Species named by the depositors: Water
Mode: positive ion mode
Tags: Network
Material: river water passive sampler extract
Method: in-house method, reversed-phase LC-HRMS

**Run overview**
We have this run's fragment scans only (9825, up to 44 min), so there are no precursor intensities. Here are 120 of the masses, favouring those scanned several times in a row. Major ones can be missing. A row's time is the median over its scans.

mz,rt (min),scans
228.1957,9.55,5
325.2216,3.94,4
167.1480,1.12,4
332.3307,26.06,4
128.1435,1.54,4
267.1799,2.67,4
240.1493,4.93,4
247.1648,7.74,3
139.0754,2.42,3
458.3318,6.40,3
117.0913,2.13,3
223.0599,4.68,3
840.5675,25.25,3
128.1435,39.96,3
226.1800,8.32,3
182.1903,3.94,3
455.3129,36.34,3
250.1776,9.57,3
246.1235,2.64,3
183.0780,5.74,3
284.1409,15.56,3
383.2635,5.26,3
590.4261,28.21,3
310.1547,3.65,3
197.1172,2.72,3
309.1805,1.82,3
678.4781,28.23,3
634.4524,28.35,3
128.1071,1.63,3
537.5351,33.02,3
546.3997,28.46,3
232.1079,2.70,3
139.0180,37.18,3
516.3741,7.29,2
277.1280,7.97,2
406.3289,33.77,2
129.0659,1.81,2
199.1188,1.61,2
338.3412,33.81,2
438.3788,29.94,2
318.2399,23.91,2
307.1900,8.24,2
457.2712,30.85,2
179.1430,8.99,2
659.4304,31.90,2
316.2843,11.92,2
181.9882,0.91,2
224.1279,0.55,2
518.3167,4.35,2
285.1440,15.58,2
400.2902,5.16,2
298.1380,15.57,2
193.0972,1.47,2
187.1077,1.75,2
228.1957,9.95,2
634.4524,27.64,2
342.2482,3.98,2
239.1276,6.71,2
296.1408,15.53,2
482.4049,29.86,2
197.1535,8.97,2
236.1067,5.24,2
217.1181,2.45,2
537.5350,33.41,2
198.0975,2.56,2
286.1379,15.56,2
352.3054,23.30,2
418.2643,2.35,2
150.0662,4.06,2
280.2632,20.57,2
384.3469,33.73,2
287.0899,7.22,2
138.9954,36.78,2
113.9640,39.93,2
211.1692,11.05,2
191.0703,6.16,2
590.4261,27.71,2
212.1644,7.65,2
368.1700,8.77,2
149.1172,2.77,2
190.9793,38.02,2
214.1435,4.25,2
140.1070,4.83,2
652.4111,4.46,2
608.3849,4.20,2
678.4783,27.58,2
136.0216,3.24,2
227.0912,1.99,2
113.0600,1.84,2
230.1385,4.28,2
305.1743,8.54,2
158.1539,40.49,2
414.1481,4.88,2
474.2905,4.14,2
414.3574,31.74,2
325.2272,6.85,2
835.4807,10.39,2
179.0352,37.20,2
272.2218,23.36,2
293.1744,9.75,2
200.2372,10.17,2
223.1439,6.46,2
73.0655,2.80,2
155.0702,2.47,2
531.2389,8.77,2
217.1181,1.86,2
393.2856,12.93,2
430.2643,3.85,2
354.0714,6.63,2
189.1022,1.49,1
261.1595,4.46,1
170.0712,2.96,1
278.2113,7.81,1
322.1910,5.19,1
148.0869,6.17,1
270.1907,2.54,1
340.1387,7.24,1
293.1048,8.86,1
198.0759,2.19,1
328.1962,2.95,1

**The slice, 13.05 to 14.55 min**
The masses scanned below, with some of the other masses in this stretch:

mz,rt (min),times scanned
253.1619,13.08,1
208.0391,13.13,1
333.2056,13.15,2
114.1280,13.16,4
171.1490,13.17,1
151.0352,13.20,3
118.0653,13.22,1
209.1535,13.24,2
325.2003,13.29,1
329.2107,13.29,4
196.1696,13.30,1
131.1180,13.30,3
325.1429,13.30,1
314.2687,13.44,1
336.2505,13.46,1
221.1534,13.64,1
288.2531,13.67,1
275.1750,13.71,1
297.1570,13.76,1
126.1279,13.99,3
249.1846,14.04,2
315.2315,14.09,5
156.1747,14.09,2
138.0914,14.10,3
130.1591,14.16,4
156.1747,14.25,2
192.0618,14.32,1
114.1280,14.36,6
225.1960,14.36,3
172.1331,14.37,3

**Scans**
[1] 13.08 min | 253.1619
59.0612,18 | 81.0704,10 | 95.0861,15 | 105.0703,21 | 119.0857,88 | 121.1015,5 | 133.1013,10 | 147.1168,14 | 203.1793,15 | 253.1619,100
Ion formula probably C15H25OS+.
Annotated peaks:
- 253.1619 = C15H25OS+ (precursor)
- 203.1793 = C15H23+
- 147.1168 = C11H15+
- 133.1013 = C10H13+
- 121.1015 = C9H13+
- 119.0857 = C9H11+
- 105.0703 = C8H9+
- 95.0861 = C7H11+
- 81.0704 = C6H9+

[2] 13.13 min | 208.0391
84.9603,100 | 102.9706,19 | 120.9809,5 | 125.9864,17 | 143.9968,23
Likely calcium adduct ion: CaC7H10N3O2+.

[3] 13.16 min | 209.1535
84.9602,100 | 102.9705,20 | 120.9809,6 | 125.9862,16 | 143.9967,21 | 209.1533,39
Ion formula probably C13H21O2+. The call may need more than this one scan. Much of the strong signal is not assigned to this ion.

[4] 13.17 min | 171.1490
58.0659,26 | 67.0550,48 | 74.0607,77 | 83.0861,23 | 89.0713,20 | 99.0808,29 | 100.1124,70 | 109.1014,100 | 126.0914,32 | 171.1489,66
Likely formula C9H18N2O ([M+H]+, ion C9H19N2O+).
Annotated peaks:
- 171.1489 = C9H19N2O+ (precursor)
- 126.0914 = C7H12NO+
- 109.1014 = C8H13+
- 100.1124 = C6H14N+
- 99.0808 = C6H11O+
- 89.0713 = C3H9N2O+
- 83.0861 = C6H11+
- 74.0607 = C3H8NO+
- 67.0550 = C5H7+
- 58.0659 = C3H8N+

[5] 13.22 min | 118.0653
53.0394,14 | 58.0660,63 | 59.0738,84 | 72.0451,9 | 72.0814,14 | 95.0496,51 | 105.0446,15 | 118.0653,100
Ion formula probably C8H8N+. The call may need more than this one scan.

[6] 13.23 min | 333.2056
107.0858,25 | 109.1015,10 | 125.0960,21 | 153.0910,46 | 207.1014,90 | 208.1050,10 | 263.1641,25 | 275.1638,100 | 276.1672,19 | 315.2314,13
[M+H]+ of C20H28O4; a weak lead is Cannabichromanon, CCCCCc1cc(O)c2c(c1)OC(C)(C)C(CCC(C)=O)C2=O or something close to it.
Possible structures for C20H28O4 [M+H]+ (probability):
- Cannabichromanon, CCCCCc1cc(O)c2c(c1)OC(C)(C)C(CCC(C)=O)C2=O: 0.47
- other: 0.53
Annotated peaks:
- 275.1638 = C17H23O3+
- 263.1641 = C16H23O3+
- 207.1014 = C12H15O3+
- 153.0910 = C9H13O2+
- 125.0960 = C8H13O+
- 109.1015 = C8H13+
- 107.0858 = C8H11+

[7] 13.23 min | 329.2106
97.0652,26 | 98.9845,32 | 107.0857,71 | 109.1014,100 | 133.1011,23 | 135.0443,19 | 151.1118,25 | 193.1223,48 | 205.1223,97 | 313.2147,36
Likely formula C21H28O3 ([M+H]+, ion C21H29O3+).
Annotated peaks:
- 205.1223 = C13H17O2+
- 193.1223 = C12H17O2+
- 151.1118 = C10H15O+
- 135.0443 = C8H7O2+
- 133.1011 = C10H13+
- 109.1014 = C8H13+
- 107.0857 = C8H11+
- 97.0652 = C6H9O+

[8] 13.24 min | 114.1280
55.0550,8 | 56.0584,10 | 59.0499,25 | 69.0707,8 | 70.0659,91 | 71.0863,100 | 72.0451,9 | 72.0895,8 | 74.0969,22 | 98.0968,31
Ion formula probably C7H16N+.
Annotated peaks:
- 98.0968 = C6H12N+
- 74.0969 = C4H12N+
- 71.0863 = C5H11+
- 70.0659 = C4H8N+
- 69.0707 = C5H9+
- 55.0550 = C4H7+

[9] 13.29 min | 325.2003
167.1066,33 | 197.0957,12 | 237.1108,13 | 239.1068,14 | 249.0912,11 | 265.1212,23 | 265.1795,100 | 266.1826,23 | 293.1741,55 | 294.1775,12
Ion formula probably C18H29O5+. The call may need more than this one scan.
Annotated peaks:
- 293.1741 = C17H25O4+
- 265.1795 = C16H25O3+
- 167.1066 = C10H15O2+

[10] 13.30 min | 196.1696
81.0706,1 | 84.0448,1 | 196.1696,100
The ion is C12H22NO+.
Possible structures for C12H21NO [M+H]+ (probability):
- N-prop-2-ynylnonanamide, C#CCNC(=O)CCCCCCCC: 0.07
- CCCCCC=CCC1CCC(=O)N1 (in silico): 0.03
- other: 0.90
Annotated peaks:
- 196.1696 = C12H22NO+ (precursor)
- 84.0448 = C4H6NO+
- 81.0706 = C6H9+

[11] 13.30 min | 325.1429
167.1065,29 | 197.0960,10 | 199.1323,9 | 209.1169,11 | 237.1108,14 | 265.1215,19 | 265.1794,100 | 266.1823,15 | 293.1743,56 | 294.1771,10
Ion formula probably C20H21O4+. Much of the strong signal is not assigned to this ion.

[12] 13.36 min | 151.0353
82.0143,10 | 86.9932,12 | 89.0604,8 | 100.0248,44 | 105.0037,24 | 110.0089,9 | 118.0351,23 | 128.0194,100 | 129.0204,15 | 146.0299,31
Likely magnesium adduct ion: MgC5H7N2O2+.

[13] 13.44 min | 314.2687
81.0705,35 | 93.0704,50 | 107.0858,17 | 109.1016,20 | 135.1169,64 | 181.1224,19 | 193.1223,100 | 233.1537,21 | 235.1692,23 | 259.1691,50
Likely formula C18H32O3 ([M+NH4]+, ion C18H36NO3+). Much of the strong signal is not assigned to this ion.

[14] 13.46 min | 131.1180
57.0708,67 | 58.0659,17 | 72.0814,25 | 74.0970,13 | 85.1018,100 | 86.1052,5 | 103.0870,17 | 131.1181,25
Likely formula C6H14N2O ([M+H]+, ion C6H15N2O+).
Possible structures for C6H14N2O [M+H]+ (probability):
- N-butyl-N-ethylnitrous amide, CCCCN(CC)N=O: 0.31
- other: 0.69
Annotated peaks:
- 131.1181 = C6H15N2O+ (precursor)
- 103.0870 = C4H11N2O+
- 74.0970 = C4H12N+
- 72.0814 = C4H10N+
- 58.0659 = C3H8N+
- 57.0708 = C4H9+

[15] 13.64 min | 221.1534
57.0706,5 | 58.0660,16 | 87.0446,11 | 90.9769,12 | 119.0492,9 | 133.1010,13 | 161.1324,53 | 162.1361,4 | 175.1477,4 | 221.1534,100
The ion is C14H21O2+.
Annotated peaks:
- 221.1534 = C14H21O2+ (precursor)
- 175.1477 = C13H19+
- 161.1324 = C12H17+
- 133.1010 = C10H13+
- 119.0492 = C8H7O+
- 87.0446 = C4H7O2+
- 57.0706 = C4H9+

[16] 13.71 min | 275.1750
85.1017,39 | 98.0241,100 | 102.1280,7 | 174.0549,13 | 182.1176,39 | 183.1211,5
Likely formula C16H22N2O2 ([M+H]+, ion C16H23N2O2+). Class: Benzene and substituted derivatives.
Annotated peaks:
- 182.1176 = C10H16NO2+
- 174.0549 = C10H8NO2+
- 102.1280 = C6H16N+
- 98.0241 = C4H4NO2+
- 85.1017 = C6H13+

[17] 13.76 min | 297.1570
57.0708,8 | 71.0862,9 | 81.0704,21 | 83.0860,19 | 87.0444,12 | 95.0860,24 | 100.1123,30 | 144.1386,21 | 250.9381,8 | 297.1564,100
Appears at about the same time as scan 16, and the two masses fit one molecule, C16H22N2O2, as [M+H]+ there and [M+Na]+ here. The ion is then C16H22N2NaO2+.
Annotated peaks:
- 297.1564 = C16H22N2NaO2+ (precursor)
- 144.1386 = C8H18NO+
- 100.1123 = C6H14N+
- 95.0860 = C7H11+
- 87.0444 = C4H7O2+
- 83.0860 = C6H11+
- 81.0704 = C6H9+
- 71.0862 = C5H11+
- 57.0708 = C4H9+

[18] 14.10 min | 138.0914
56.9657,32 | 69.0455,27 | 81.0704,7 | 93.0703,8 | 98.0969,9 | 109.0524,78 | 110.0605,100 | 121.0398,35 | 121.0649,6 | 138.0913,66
Likely formula C8H11NO ([M+H]+, ion C8H12NO+).
Possible structures for C8H11NO [M+H]+ (probability):
- 4-(ethylamino)phenol, CCNc1ccc(O)cc1: 0.15
- other: 0.85
Annotated peaks:
- 138.0913 = C8H12NO+ (precursor)
- 121.0649 = C8H9O+
- 110.0605 = C6H8NO+
- 109.0524 = C6H7NO+•
- 93.0703 = C7H9+
- 81.0704 = C6H9+

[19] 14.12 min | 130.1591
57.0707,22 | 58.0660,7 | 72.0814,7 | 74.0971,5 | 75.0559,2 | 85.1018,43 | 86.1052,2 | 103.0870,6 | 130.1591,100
The ion is C8H20N+. Class: Organonitrogen compounds.
Annotated peaks:
- 130.1591 = C8H20N+ (precursor)
- 85.1018 = C6H13+
- 74.0971 = C4H12N+
- 72.0814 = C4H10N+
- 58.0660 = C3H8N+
- 57.0707 = C4H9+

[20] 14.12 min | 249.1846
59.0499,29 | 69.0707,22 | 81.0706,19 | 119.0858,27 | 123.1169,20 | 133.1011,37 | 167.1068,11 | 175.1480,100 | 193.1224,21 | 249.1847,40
The ion is C16H25O2+.
Annotated peaks:
- 249.1847 = C16H25O2+ (precursor)
- 193.1224 = C12H17O2+
- 175.1480 = C13H19+
- 167.1068 = C10H15O2+
- 133.1011 = C10H13+
- 123.1169 = C9H15+
- 119.0858 = C9H11+
- 81.0706 = C6H9+
- 69.0707 = C5H9+
- 59.0499 = C3H7O+

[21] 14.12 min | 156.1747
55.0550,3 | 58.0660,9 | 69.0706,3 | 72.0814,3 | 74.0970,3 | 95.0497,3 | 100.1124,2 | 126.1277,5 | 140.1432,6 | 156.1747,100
The ion is C10H22N+.
Possible structures for C10H22N [M]+ (probability):
- 1,1,4,4-tetramethylazepan-1-ium, CC1(C)CCC[N+](C)(C)CC1: 0.10
- 1,1,2,2,3,3-hexamethylpyrrolidin-1-ium, CC1(C)CC[N+](C)(C)C1(C)C: 0.04
- other: 0.86
Annotated peaks:
- 156.1747 = C10H22N+ (precursor)
- 140.1432 = C9H18N+
- 126.1277 = C8H16N+
- 100.1124 = C6H14N+
- 74.0970 = C4H12N+
- 72.0814 = C4H10N+
- 69.0706 = C5H9+
- 58.0660 = C3H8N+
- 55.0550 = C4H7+

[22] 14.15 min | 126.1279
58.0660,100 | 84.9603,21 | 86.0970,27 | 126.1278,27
The ion is C8H16N+. May be an in-source fragment.
Annotated peaks:
- 126.1278 = C8H16N+ (precursor)
- 86.0970 = C5H12N+
- 58.0660 = C3H8N+

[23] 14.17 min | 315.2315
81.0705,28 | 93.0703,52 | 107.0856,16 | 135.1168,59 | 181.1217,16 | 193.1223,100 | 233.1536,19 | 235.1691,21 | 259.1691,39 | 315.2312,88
Likely formula C21H30O2 ([M+H]+, ion C21H31O2+).
Possible structures for C21H30O2 [M+H]+ (probability):
- delta9-Tetrahydrocannabinol, CCCCCc1cc(O)c2c(c1)OC(C)(C)C1CCC(C)=CC21: 0.21
- Cannabidiol, C=C(C)C1CCC(C)=CC1c1c(O)cc(CCCCC)cc1O: 0.19
- Isotetrahydrocannabinol, C=C(C)C1CCC2(C)CC1c1c(O)cc(CCCCC)cc1O2: 0.04
- C=C(C)C1CCC=C(C)C1c1c(O)cc(CCCCC)cc1O: 0.04
- CC=CC1CCC(C)=CC1c1c(O)cc(CCCCC)cc1O: 0.04
- other: 0.48
Annotated peaks:
- 315.2312 = C21H31O2+ (precursor)
- 259.1691 = C17H23O2+
- 235.1691 = C15H23O2+
- 233.1536 = C15H21O2+
- 193.1223 = C12H17O2+
- 181.1217 = C11H17O2+
- 135.1168 = C10H15+
- 107.0856 = C8H11+
- 93.0703 = C7H9+
- 81.0705 = C6H9+

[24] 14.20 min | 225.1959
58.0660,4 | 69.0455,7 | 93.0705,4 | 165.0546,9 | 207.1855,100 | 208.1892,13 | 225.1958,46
Likely formula C13H24N2O ([M+H]+, ion C13H25N2O+).
Possible structures for C13H24N2O [M+H]+ (probability):
- 1-(1H-imidazol-2-yl)decan-1-ol, CCCCCCCCCC(O)c1ncc[nH]1: 0.36
- 1-(1H-imidazol-2-yl)decan-2-ol, CCCCCCCCC(O)Cc1ncc[nH]1: 0.12
- CCCCCCCCCC(O)c1cnc[nH]1 (in silico): 0.04
- other: 0.48
Annotated peaks:
- 225.1958 = C13H25N2O+ (precursor)
- 207.1855 = C13H23N2+
- 93.0705 = C7H9+
- 69.0455 = C3H5N2+
- 58.0660 = C3H8N+

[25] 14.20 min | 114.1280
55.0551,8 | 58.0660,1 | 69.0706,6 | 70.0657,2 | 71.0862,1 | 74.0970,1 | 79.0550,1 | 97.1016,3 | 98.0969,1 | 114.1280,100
Likely formula C7H15N ([M+H]+, ion C7H16N+).
Possible structures for C7H15N [M+H]+ (probability):
- Azocane, C1CCCNCCC1: 0.10
- 2,6-Dimethylpiperidine, CC1CCCC(C)N1: 0.04
- hept-6-en-1-amine, C=CCCCCCN: 0.03
- N-ethenyl-3-methylbutan-1-amine, C=CNCCC(C)C: 0.03
- other: 0.80
Annotated peaks:
- 114.1280 = C7H16N+ (precursor)
- 98.0969 = C6H12N+
- 97.1016 = C7H13+
- 74.0970 = C4H12N+
- 71.0862 = C5H11+
- 70.0657 = C4H8N+
- 69.0706 = C5H9+
- 58.0660 = C3H8N+
- 55.0551 = C4H7+

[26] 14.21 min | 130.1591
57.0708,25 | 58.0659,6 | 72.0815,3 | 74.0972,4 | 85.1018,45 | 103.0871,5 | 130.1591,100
The ion is C8H20N+. Class: Organonitrogen compounds.
Annotated peaks:
- 130.1591 = C8H20N+ (precursor)
- 85.1018 = C6H13+
- 74.0972 = C4H12N+
- 72.0815 = C4H10N+
- 58.0659 = C3H8N+
- 57.0708 = C4H9+

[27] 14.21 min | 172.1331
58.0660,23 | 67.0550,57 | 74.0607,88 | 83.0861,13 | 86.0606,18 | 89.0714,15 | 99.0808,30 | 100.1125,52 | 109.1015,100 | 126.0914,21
The ion is C9H18NO2+.
Annotated peaks:
- 109.1015 = C8H13+
- 99.0808 = C6H11O+
- 83.0861 = C6H11+
- 67.0550 = C5H7+

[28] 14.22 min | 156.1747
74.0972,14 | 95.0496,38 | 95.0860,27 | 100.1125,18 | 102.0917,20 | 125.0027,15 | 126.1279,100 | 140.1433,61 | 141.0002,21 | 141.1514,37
The ion is C10H22N+.
Annotated peaks:
- 140.1433 = C9H18N+
- 126.1279 = C8H16N+
- 100.1125 = C6H14N+
- 74.0972 = C4H12N+

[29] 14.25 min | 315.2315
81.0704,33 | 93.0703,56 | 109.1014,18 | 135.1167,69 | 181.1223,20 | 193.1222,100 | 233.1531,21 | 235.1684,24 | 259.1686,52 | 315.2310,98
Likely formula C21H30O2 ([M+H]+, ion C21H31O2+).
Possible structures for C21H30O2 [M+H]+ (probability):
- delta9-Tetrahydrocannabinol, CCCCCc1cc(O)c2c(c1)OC(C)(C)C1CCC(C)=CC21: 0.21
- Cannabidiol, C=C(C)C1CCC(C)=CC1c1c(O)cc(CCCCC)cc1O: 0.19
- Isotetrahydrocannabinol, C=C(C)C1CCC2(C)CC1c1c(O)cc(CCCCC)cc1O2: 0.04
- C=C(C)C1CCC=C(C)C1c1c(O)cc(CCCCC)cc1O: 0.04
- CC=CC1CCC(C)=CC1c1c(O)cc(CCCCC)cc1O: 0.04
- other: 0.48
Annotated peaks:
- 315.2310 = C21H31O2+ (precursor)
- 259.1686 = C17H23O2+
- 235.1684 = C15H23O2+
- 233.1531 = C15H21O2+
- 193.1222 = C12H17O2+
- 181.1223 = C11H17O2+
- 135.1167 = C10H15+
- 109.1014 = C8H13+
- 93.0703 = C7H9+
- 81.0704 = C6H9+

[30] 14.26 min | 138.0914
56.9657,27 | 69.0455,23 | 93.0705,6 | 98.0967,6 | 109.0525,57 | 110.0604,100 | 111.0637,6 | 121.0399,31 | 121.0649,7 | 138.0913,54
Likely formula C8H11NO ([M+H]+, ion C8H12NO+).
Possible structures for C8H11NO [M+H]+ (probability):
- 4-(ethylamino)phenol, CCNc1ccc(O)cc1: 0.15
- other: 0.85
Annotated peaks:
- 138.0913 = C8H12NO+ (precursor)
- 121.0649 = C8H9O+
- 110.0604 = C6H8NO+
- 109.0525 = C6H7NO+•
- 93.0705 = C7H9+

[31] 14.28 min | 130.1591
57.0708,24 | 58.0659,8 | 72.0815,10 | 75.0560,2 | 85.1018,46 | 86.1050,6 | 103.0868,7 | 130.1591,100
The ion is C8H20N+. Class: Organonitrogen compounds.
Annotated peaks:
- 130.1591 = C8H20N+ (precursor)
- 85.1018 = C6H13+
- 72.0815 = C4H10N+
- 58.0659 = C3H8N+
- 57.0708 = C4H9+

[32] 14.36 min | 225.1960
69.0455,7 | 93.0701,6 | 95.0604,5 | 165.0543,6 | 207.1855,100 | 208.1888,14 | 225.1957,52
Likely formula C13H24N2O ([M+H]+, ion C13H25N2O+).
Possible structures for C13H24N2O [M+H]+ (probability):
- 1-(1H-imidazol-2-yl)decan-1-ol, CCCCCCCCCC(O)c1ncc[nH]1: 0.36
- 1-(1H-imidazol-2-yl)decan-2-ol, CCCCCCCCC(O)Cc1ncc[nH]1: 0.12
- CCCCCCCCCC(O)c1cnc[nH]1 (in silico): 0.04
- other: 0.48
Annotated peaks:
- 225.1957 = C13H25N2O+ (precursor)
- 207.1855 = C13H23N2+
- 95.0604 = C5H7N2+
- 93.0701 = C7H9+
- 69.0455 = C3H5N2+

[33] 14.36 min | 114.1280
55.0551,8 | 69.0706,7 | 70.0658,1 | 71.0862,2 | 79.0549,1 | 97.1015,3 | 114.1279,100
Likely formula C7H15N ([M+H]+, ion C7H16N+).
Possible structures for C7H15N [M+H]+ (probability):
- Azocane, C1CCCNCCC1: 0.10
- 2,6-Dimethylpiperidine, CC1CCCC(C)N1: 0.04
- hept-6-en-1-amine, C=CCCCCCN: 0.03
- N-ethenyl-3-methylbutan-1-amine, C=CNCCC(C)C: 0.03
- other: 0.80
Annotated peaks:
- 114.1279 = C7H16N+ (precursor)
- 97.1015 = C7H13+
- 71.0862 = C5H11+
- 70.0658 = C4H8N+
- 69.0706 = C5H9+
- 55.0551 = C4H7+

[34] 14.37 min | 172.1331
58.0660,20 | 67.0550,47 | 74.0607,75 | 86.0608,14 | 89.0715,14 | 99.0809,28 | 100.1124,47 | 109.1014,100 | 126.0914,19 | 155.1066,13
The ion is C9H18NO2+.
Annotated peaks:
- 155.1066 = C9H15O2+
- 109.1014 = C8H13+
- 99.0809 = C6H11O+
- 67.0550 = C5H7+

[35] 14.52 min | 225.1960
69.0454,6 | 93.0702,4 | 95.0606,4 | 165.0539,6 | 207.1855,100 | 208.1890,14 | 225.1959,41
Likely formula C13H24N2O ([M+H]+, ion C13H25N2O+).
Possible structures for C13H24N2O [M+H]+ (probability):
- 1-(1H-imidazol-2-yl)decan-1-ol, CCCCCCCCCC(O)c1ncc[nH]1: 0.36
- 1-(1H-imidazol-2-yl)decan-2-ol, CCCCCCCCC(O)Cc1ncc[nH]1: 0.12
- CCCCCCCCCC(O)c1cnc[nH]1 (in silico): 0.04
- other: 0.48
Annotated peaks:
- 225.1959 = C13H25N2O+ (precursor)
- 207.1855 = C13H23N2+
- 95.0606 = C5H7N2+
- 93.0702 = C7H9+
- 69.0454 = C3H5N2+

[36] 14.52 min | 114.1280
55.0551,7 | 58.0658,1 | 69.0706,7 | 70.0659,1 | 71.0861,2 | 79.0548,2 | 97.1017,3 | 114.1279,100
Likely formula C7H15N ([M+H]+, ion C7H16N+).
Possible structures for C7H15N [M+H]+ (probability):
- Azocane, C1CCCNCCC1: 0.10
- 2,6-Dimethylpiperidine, CC1CCCC(C)N1: 0.04
- hept-6-en-1-amine, C=CCCCCCN: 0.03
- N-ethenyl-3-methylbutan-1-amine, C=CNCCC(C)C: 0.03
- other: 0.80
Annotated peaks:
- 114.1279 = C7H16N+ (precursor)
- 97.1017 = C7H13+
- 71.0861 = C5H11+
- 70.0659 = C4H8N+
- 69.0706 = C5H9+
- 58.0658 = C3H8N+
- 55.0551 = C4H7+

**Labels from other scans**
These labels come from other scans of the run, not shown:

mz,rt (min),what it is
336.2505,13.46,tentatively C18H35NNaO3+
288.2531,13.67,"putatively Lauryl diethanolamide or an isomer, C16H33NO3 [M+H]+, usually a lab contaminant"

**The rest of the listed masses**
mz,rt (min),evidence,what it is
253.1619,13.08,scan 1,tentatively C15H25OS+
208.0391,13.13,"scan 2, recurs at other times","probably a calcium adduct ion (perhaps background, or a peak's tail)"
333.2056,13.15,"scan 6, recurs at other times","tentatively Cannabichromanon or an isomer, C20H28O4 [M+H]+ (perhaps background, or a peak's tail)"
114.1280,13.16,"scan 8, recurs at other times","tentatively C7H16N+ (perhaps background, or a peak's tail)"
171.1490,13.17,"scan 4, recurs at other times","probably C9H18N2O [M+H]+ (perhaps background, or a peak's tail)"
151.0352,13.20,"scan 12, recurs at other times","probably a magnesium adduct ion (perhaps background, or a peak's tail)"
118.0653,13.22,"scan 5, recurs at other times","tentatively C8H8N+ (perhaps background, or a peak's tail)"
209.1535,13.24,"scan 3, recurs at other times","tentatively C13H21O2+ (the spectrum may be mixed) (perhaps background, or a peak's tail)"
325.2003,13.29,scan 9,tentatively C18H29O5+
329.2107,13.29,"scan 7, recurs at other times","probably C21H28O3 [M+H]+ (perhaps background, or a peak's tail)"
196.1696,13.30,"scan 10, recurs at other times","C12H22NO+ (perhaps background, or a peak's tail)"
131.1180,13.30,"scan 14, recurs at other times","probably C6H14N2O [M+H]+ (perhaps background, or a peak's tail)"
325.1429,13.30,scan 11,tentatively C20H21O4+ (the spectrum may be mixed)
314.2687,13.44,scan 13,probably C18H32O3 [M+NH4]+ (the spectrum may be mixed)
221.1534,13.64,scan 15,C14H21O2+
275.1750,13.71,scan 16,probably C16H22N2O2 [M+H]+
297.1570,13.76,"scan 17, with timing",probably [M+Na]+ of the molecule that gives 275.1750 (C16H22N2O2)
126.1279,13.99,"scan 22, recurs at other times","probably C8H16N+ (perhaps background, or a peak's tail)"
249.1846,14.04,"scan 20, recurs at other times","C16H25O2+ (perhaps background, or a peak's tail)"
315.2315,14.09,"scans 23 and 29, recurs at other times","probably C21H30O2 [M+H]+ (perhaps background, or a peak's tail)"
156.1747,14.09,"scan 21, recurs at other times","C10H22N+ (perhaps background, or a peak's tail)"
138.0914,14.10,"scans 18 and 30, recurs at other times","probably C8H11NO [M+H]+ (perhaps background, or a peak's tail)"
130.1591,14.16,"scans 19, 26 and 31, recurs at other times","C8H20N+ (perhaps background, or a peak's tail)"
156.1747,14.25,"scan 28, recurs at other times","C10H22N+ (perhaps background, or a peak's tail)"
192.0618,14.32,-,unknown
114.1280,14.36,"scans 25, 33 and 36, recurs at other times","probably C7H15N [M+H]+ (perhaps background, or a peak's tail)"
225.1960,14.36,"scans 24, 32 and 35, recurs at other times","probably C13H24N2O [M+H]+ (perhaps background, or a peak's tail)"
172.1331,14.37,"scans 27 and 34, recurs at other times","C9H18NO2+ (perhaps background, or a peak's tail)"

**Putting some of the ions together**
- At 13.71 min, 2 masses probably come from one molecule, C16H22N2O2: 275.1750 [M+H]+ and 297.1570 [M+Na]+.